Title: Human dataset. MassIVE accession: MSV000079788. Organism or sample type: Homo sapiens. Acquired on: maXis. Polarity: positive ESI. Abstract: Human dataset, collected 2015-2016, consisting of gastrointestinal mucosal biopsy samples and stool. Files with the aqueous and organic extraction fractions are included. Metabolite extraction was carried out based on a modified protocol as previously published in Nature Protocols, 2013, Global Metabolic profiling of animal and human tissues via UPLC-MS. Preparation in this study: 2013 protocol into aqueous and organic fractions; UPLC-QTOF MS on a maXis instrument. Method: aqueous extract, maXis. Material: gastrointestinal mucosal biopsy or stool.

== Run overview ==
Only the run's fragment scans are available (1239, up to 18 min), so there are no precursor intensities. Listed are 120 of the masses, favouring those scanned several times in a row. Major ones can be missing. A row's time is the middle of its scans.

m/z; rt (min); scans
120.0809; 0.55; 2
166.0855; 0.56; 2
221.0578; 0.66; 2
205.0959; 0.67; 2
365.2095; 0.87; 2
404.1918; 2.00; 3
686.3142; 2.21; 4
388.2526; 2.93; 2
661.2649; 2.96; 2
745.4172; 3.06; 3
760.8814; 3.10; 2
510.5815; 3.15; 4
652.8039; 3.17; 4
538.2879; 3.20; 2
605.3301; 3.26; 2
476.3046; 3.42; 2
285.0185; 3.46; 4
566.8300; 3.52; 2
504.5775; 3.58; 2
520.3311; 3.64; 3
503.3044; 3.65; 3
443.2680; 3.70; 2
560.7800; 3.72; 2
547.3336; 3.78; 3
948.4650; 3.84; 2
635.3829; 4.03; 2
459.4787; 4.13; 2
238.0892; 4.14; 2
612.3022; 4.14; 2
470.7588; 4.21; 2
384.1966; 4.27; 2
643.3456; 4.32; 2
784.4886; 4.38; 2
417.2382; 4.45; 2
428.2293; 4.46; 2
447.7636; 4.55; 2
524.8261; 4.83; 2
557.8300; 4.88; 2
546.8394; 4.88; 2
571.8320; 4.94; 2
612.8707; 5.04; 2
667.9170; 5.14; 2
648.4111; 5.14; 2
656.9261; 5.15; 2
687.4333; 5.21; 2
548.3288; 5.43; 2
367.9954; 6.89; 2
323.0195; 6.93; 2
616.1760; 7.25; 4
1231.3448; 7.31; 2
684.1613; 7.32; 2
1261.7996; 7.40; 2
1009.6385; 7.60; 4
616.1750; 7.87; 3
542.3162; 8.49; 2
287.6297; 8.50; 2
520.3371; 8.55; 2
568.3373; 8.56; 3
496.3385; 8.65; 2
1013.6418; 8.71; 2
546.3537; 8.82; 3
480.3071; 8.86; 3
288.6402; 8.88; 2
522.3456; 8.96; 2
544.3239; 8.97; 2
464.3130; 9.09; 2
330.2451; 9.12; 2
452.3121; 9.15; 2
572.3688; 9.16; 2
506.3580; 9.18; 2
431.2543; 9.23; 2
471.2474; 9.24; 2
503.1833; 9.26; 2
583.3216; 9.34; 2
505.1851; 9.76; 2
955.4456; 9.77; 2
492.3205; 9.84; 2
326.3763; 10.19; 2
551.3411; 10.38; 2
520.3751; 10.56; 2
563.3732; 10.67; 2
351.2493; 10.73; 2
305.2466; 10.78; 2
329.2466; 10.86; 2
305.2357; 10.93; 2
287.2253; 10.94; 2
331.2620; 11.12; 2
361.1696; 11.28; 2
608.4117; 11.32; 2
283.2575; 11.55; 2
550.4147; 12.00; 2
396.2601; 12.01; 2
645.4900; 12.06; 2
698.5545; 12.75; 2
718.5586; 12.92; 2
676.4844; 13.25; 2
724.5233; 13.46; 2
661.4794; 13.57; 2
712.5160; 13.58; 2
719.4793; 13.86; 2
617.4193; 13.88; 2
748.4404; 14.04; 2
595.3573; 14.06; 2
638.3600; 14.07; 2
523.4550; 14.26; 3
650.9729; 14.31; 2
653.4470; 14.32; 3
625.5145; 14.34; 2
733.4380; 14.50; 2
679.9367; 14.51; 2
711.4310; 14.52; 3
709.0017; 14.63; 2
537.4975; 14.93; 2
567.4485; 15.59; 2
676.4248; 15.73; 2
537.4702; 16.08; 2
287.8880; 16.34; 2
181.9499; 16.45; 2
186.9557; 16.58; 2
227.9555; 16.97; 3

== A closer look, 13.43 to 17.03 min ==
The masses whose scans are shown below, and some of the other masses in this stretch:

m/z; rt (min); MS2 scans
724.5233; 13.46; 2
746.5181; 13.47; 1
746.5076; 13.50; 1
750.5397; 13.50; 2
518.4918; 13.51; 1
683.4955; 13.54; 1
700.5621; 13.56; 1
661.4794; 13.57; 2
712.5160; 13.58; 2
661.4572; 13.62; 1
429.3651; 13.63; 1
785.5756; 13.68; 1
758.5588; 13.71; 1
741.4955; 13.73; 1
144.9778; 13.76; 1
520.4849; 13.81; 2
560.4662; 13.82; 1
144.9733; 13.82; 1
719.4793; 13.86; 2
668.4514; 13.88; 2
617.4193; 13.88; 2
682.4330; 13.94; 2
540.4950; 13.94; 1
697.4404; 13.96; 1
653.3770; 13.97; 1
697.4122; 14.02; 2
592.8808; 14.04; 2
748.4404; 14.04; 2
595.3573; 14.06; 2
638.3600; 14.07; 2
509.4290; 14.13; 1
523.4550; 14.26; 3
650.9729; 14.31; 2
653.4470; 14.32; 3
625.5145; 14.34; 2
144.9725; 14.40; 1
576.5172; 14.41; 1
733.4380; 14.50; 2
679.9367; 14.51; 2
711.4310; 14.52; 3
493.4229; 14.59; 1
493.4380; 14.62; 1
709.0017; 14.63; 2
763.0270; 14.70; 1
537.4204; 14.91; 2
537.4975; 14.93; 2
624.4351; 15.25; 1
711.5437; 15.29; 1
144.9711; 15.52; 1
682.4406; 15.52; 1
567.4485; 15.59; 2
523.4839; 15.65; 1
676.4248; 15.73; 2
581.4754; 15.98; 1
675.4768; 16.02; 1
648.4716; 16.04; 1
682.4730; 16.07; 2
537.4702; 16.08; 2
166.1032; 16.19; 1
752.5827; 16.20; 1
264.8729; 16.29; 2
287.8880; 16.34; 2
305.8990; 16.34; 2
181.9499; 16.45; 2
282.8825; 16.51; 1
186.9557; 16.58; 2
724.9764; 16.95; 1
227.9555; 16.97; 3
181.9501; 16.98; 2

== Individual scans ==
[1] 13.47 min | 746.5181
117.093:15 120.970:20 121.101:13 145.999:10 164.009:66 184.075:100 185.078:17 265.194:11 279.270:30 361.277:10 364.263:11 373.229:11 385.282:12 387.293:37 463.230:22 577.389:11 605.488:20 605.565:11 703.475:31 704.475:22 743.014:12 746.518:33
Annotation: Precursor loses C3H6 to 704.475. By mass alone: 121.101 C9H13+.

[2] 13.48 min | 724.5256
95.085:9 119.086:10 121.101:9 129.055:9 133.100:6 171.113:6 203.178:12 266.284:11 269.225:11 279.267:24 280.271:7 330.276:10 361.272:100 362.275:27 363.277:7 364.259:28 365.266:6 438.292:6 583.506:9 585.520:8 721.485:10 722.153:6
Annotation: [M+H]+ of PE O-36:5, C41H74NO7P. Estimated probability 0.97.
Peak assignments:
  585.520: C39H69O3+
  583.506: C39H67O3+
  365.266: C22H37O4+
  364.259: C18H39NO4P+
  361.272: C23H37O3+
  279.267: C19H35O+
  269.225: C20H29+
  266.284: C18H36N+
  203.178: C15H23+
  133.100: C10H13+
  129.055: C6H9O3+
  121.101: C9H13+
  119.086: C9H11+
  95.085: C7H11+

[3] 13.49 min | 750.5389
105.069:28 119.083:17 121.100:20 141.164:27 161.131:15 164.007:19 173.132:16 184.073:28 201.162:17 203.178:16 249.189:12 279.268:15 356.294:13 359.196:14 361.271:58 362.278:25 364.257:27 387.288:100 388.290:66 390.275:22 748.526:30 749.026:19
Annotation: Composition C43H77NO7P+; not identified further. Estimated probability 0.95. Class: Glycerophospholipids.
Peak assignments:
  387.288: C25H39O3+
  364.257: C18H39NO4P+
  362.278: C19H41NO3P+
  361.271: C23H37O3+
  359.196: C18H32O5P+
  356.294: C24H38NO+
  279.268: C19H35O+
  203.178: C15H23+
  201.162: C15H21+
  184.073: C5H15NO4P+
  173.132: C13H17+
  161.131: C12H17+
  141.164: C10H21+
  121.100: C9H13+
  105.069: C8H9+

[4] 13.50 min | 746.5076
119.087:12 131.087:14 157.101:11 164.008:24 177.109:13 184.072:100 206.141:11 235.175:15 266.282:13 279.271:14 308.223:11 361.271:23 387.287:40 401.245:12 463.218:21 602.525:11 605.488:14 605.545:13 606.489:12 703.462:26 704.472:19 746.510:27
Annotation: Elutes with scan 2, and together they fit one molecule, C41H74NO7P, as [M+H]+ there and [M+Na]+ here. So this ion is probably C41H74NNaO7P+.
Peak assignments:
  746.510: C41H74NNaO7P+ (precursor)
  703.462: C39H69NaO7P+ (loss of C2H5N)
  606.489: C40H64NO3+
  605.488: C39H66NaO3+
  463.218: C23H37NaO6P+
  308.223: C18H30NO3+
  266.282: C18H36N+
  164.008: C2H8NNaO4P+
  157.101: C12H13+

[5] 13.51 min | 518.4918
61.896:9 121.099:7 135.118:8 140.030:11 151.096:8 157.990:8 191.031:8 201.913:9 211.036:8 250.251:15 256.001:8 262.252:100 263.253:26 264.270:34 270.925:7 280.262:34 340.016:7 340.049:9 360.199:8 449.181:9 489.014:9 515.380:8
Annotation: Cer 34:2;O2, C34H65NO3, [M+H-H2O]+; ceramide by its class-specific fragments.
Peak assignments:
  280.262: C18H34NO+
  264.270: C18H34N+
  262.252: C18H32N+
  250.251: C17H32N+
  135.118: C10H15+

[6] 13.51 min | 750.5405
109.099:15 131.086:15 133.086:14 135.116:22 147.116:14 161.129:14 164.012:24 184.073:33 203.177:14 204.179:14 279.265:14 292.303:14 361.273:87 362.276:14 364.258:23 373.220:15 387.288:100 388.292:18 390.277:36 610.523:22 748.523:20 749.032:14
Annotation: Composition C43H77NO7P+; not identified further. Estimated probability 0.98. Class: Glycerophospholipids.
Peak assignments:
  387.288: C25H39O3+
  364.258: C18H39NO4P+
  361.273: C23H37O3+
  203.177: C15H23+
  184.073: C5H15NO4P+
  147.116: C11H15+
  135.116: C10H15+
  131.086: C10H11+

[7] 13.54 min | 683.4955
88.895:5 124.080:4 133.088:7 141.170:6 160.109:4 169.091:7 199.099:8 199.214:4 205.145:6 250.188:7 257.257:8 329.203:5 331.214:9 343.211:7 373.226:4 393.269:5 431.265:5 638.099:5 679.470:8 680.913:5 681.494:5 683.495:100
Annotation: Tentative composition C39H72O7P+. This ion alone may not settle the call.

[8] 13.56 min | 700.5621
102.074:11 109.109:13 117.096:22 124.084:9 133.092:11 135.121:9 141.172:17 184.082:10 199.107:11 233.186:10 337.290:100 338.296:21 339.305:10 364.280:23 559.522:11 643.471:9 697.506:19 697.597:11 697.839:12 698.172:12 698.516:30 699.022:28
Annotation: Tentative composition C40H79NO6P+. This ion alone may not settle the call. Some main peaks are unassigned, so the spectrum may be mixed.

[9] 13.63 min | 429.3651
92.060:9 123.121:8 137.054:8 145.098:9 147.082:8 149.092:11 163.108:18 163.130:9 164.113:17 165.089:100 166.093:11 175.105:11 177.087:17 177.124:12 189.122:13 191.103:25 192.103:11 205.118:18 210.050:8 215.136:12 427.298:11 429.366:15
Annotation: Tentative formulas, best first: C24H49N2O4+ 0.09.

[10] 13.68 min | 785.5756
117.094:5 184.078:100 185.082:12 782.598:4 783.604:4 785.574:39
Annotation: Tentative composition C43H82N2O8P+. Some main peaks are unassigned, so the spectrum may be mixed.

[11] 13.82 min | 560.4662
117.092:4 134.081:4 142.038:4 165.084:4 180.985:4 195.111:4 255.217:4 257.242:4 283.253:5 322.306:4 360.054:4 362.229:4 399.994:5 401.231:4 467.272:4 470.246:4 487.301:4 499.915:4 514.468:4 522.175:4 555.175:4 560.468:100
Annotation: Tentative composition C33H63NNaO4+. This ion alone may not settle the call.

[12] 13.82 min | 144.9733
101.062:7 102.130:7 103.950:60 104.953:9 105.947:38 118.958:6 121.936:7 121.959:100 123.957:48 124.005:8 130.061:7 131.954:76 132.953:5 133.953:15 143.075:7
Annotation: Likely inorganic or metal-containing ion. Estimated probability 0.80.

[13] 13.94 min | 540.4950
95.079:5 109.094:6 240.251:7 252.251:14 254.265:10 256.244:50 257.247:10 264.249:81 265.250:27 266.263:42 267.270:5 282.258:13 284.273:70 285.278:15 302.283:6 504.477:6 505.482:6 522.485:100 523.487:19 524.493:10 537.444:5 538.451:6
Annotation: Composition C33H66NO4+; not identified further.

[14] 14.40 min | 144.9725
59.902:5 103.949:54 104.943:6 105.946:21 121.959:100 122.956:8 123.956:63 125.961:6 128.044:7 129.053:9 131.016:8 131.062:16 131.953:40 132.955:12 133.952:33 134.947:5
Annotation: Likely inorganic or metal-containing ion. Estimated probability 0.80.

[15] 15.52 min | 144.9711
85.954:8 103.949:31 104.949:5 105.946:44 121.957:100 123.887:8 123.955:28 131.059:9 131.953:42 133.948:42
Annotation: Likely inorganic or metal-containing ion. Estimated probability 0.80.

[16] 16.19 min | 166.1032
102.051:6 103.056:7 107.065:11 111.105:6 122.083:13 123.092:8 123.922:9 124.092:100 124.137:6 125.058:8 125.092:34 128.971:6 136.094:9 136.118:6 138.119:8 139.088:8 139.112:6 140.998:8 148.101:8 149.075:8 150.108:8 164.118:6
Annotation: Precursor loses C2H2O to 124.092.

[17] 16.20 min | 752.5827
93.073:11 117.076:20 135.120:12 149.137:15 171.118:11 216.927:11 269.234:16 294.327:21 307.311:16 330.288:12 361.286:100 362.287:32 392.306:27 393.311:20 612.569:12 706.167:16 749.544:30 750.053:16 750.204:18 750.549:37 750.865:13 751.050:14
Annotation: Unknown.

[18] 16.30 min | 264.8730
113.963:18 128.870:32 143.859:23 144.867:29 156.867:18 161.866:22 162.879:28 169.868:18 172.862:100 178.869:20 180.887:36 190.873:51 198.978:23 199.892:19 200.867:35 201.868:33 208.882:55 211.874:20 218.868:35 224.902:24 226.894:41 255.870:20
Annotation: Likely inorganic or metal-containing ion. This scan alone may not settle the call. Estimated probability 0.78.

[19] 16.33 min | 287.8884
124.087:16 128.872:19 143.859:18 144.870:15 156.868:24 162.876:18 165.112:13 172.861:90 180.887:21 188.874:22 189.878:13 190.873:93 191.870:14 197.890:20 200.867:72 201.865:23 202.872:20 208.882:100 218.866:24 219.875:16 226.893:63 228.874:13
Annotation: Likely inorganic or metal-containing ion. Estimated probability 0.80.

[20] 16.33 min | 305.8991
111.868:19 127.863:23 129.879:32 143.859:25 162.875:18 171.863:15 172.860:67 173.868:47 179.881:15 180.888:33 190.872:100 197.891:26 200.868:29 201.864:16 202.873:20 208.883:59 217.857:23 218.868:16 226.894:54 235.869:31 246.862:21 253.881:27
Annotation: Likely inorganic or metal-containing ion. This scan alone may not settle the call. Estimated probability 0.78.

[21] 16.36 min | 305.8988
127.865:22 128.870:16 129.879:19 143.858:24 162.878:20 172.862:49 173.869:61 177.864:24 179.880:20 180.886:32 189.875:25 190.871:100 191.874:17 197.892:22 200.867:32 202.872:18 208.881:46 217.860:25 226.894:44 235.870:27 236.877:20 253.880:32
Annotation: Likely inorganic or metal-containing ion. Estimated probability 0.80.

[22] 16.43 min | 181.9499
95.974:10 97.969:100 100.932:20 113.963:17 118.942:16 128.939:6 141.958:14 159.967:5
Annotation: Likely inorganic or metal-containing ion. Estimated probability 0.80.

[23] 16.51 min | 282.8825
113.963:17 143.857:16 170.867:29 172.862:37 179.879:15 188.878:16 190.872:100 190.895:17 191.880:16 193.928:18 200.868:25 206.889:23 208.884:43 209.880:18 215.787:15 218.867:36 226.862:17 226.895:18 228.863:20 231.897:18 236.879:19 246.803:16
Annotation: Likely inorganic or metal-containing ion. This scan alone may not settle the call. Estimated probability 0.78.

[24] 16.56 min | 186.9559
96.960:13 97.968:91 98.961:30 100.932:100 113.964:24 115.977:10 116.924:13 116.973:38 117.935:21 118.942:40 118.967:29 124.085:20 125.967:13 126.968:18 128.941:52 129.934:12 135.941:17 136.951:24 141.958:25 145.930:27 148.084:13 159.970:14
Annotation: Likely inorganic or metal-containing ion. This scan alone may not settle the call. Estimated probability 0.78.

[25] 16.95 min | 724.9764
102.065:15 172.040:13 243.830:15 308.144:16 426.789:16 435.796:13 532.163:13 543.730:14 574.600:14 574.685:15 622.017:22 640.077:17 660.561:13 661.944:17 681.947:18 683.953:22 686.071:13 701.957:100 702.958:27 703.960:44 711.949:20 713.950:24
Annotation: By mass alone: 102.065 C3H8N3O+.

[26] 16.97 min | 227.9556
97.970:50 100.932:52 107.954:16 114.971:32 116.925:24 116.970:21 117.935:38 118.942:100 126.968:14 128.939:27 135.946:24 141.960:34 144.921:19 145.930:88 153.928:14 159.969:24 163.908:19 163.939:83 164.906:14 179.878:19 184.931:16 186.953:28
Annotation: Precursor loses CH2O2 + H2O to 163.939.

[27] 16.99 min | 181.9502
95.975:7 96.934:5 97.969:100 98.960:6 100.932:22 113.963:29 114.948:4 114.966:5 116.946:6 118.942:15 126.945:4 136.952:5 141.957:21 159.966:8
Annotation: Likely inorganic or metal-containing ion. Estimated probability 0.80.

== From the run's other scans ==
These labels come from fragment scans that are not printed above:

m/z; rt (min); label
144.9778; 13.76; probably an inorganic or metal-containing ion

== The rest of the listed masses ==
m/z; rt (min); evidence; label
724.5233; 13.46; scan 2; PE O-36:5, C41H74NO7P [M+H]+
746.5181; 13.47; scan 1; unknown
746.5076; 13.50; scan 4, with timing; probably [M+Na]+ of the molecule that gives 724.5233 (PE O-36:5)
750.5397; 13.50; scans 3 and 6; C43H77NO7P+
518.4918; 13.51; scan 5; Cer 34:2;O2, C34H65NO3 [M+H-H2O]+
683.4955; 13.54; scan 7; tentatively C39H72O7P+
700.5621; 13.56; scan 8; tentatively C40H79NO6P+ (the spectrum may be mixed)
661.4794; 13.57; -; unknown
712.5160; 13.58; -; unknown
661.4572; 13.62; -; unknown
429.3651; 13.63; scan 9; unknown
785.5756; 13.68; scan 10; tentatively C43H82N2O8P+ (the spectrum may be mixed)
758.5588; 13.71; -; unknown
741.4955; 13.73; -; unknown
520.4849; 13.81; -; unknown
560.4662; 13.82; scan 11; tentatively C33H63NNaO4+
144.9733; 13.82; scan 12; probably an inorganic or metal-containing ion
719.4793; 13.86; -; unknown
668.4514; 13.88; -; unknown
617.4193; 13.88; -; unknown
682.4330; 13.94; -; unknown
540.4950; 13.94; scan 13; probably C33H66NO4+
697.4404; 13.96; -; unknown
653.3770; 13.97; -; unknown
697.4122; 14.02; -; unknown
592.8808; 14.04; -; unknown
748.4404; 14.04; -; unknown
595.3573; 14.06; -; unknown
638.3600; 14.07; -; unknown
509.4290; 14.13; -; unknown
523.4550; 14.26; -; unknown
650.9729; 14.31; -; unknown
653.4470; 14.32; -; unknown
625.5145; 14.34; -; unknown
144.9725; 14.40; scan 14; probably an inorganic or metal-containing ion
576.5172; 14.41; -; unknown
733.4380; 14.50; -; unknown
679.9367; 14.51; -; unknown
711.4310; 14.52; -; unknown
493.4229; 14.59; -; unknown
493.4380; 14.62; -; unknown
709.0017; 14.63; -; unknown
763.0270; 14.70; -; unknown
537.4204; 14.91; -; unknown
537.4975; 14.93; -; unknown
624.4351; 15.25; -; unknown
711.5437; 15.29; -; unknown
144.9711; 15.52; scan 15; probably an inorganic or metal-containing ion
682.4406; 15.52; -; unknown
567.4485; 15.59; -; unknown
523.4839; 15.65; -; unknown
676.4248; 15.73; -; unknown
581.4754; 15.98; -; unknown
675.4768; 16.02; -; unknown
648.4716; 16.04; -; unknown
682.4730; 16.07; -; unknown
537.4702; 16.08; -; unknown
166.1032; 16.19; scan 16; unknown
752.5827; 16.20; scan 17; unknown
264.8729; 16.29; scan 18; probably an inorganic or metal-containing ion
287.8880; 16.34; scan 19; probably an inorganic or metal-containing ion
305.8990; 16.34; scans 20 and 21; probably an inorganic or metal-containing ion
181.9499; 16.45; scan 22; probably an inorganic or metal-containing ion
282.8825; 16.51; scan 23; probably an inorganic or metal-containing ion
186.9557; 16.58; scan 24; probably an inorganic or metal-containing ion
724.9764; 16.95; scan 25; unknown
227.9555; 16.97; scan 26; unknown
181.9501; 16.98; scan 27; probably an inorganic or metal-containing ion

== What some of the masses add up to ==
- At 13.46 min, 2 masses probably come from one molecule, PE O-36:5 (C41H74NO7P): 724.5233 [M+H]+ and 746.5076 [M+Na]+.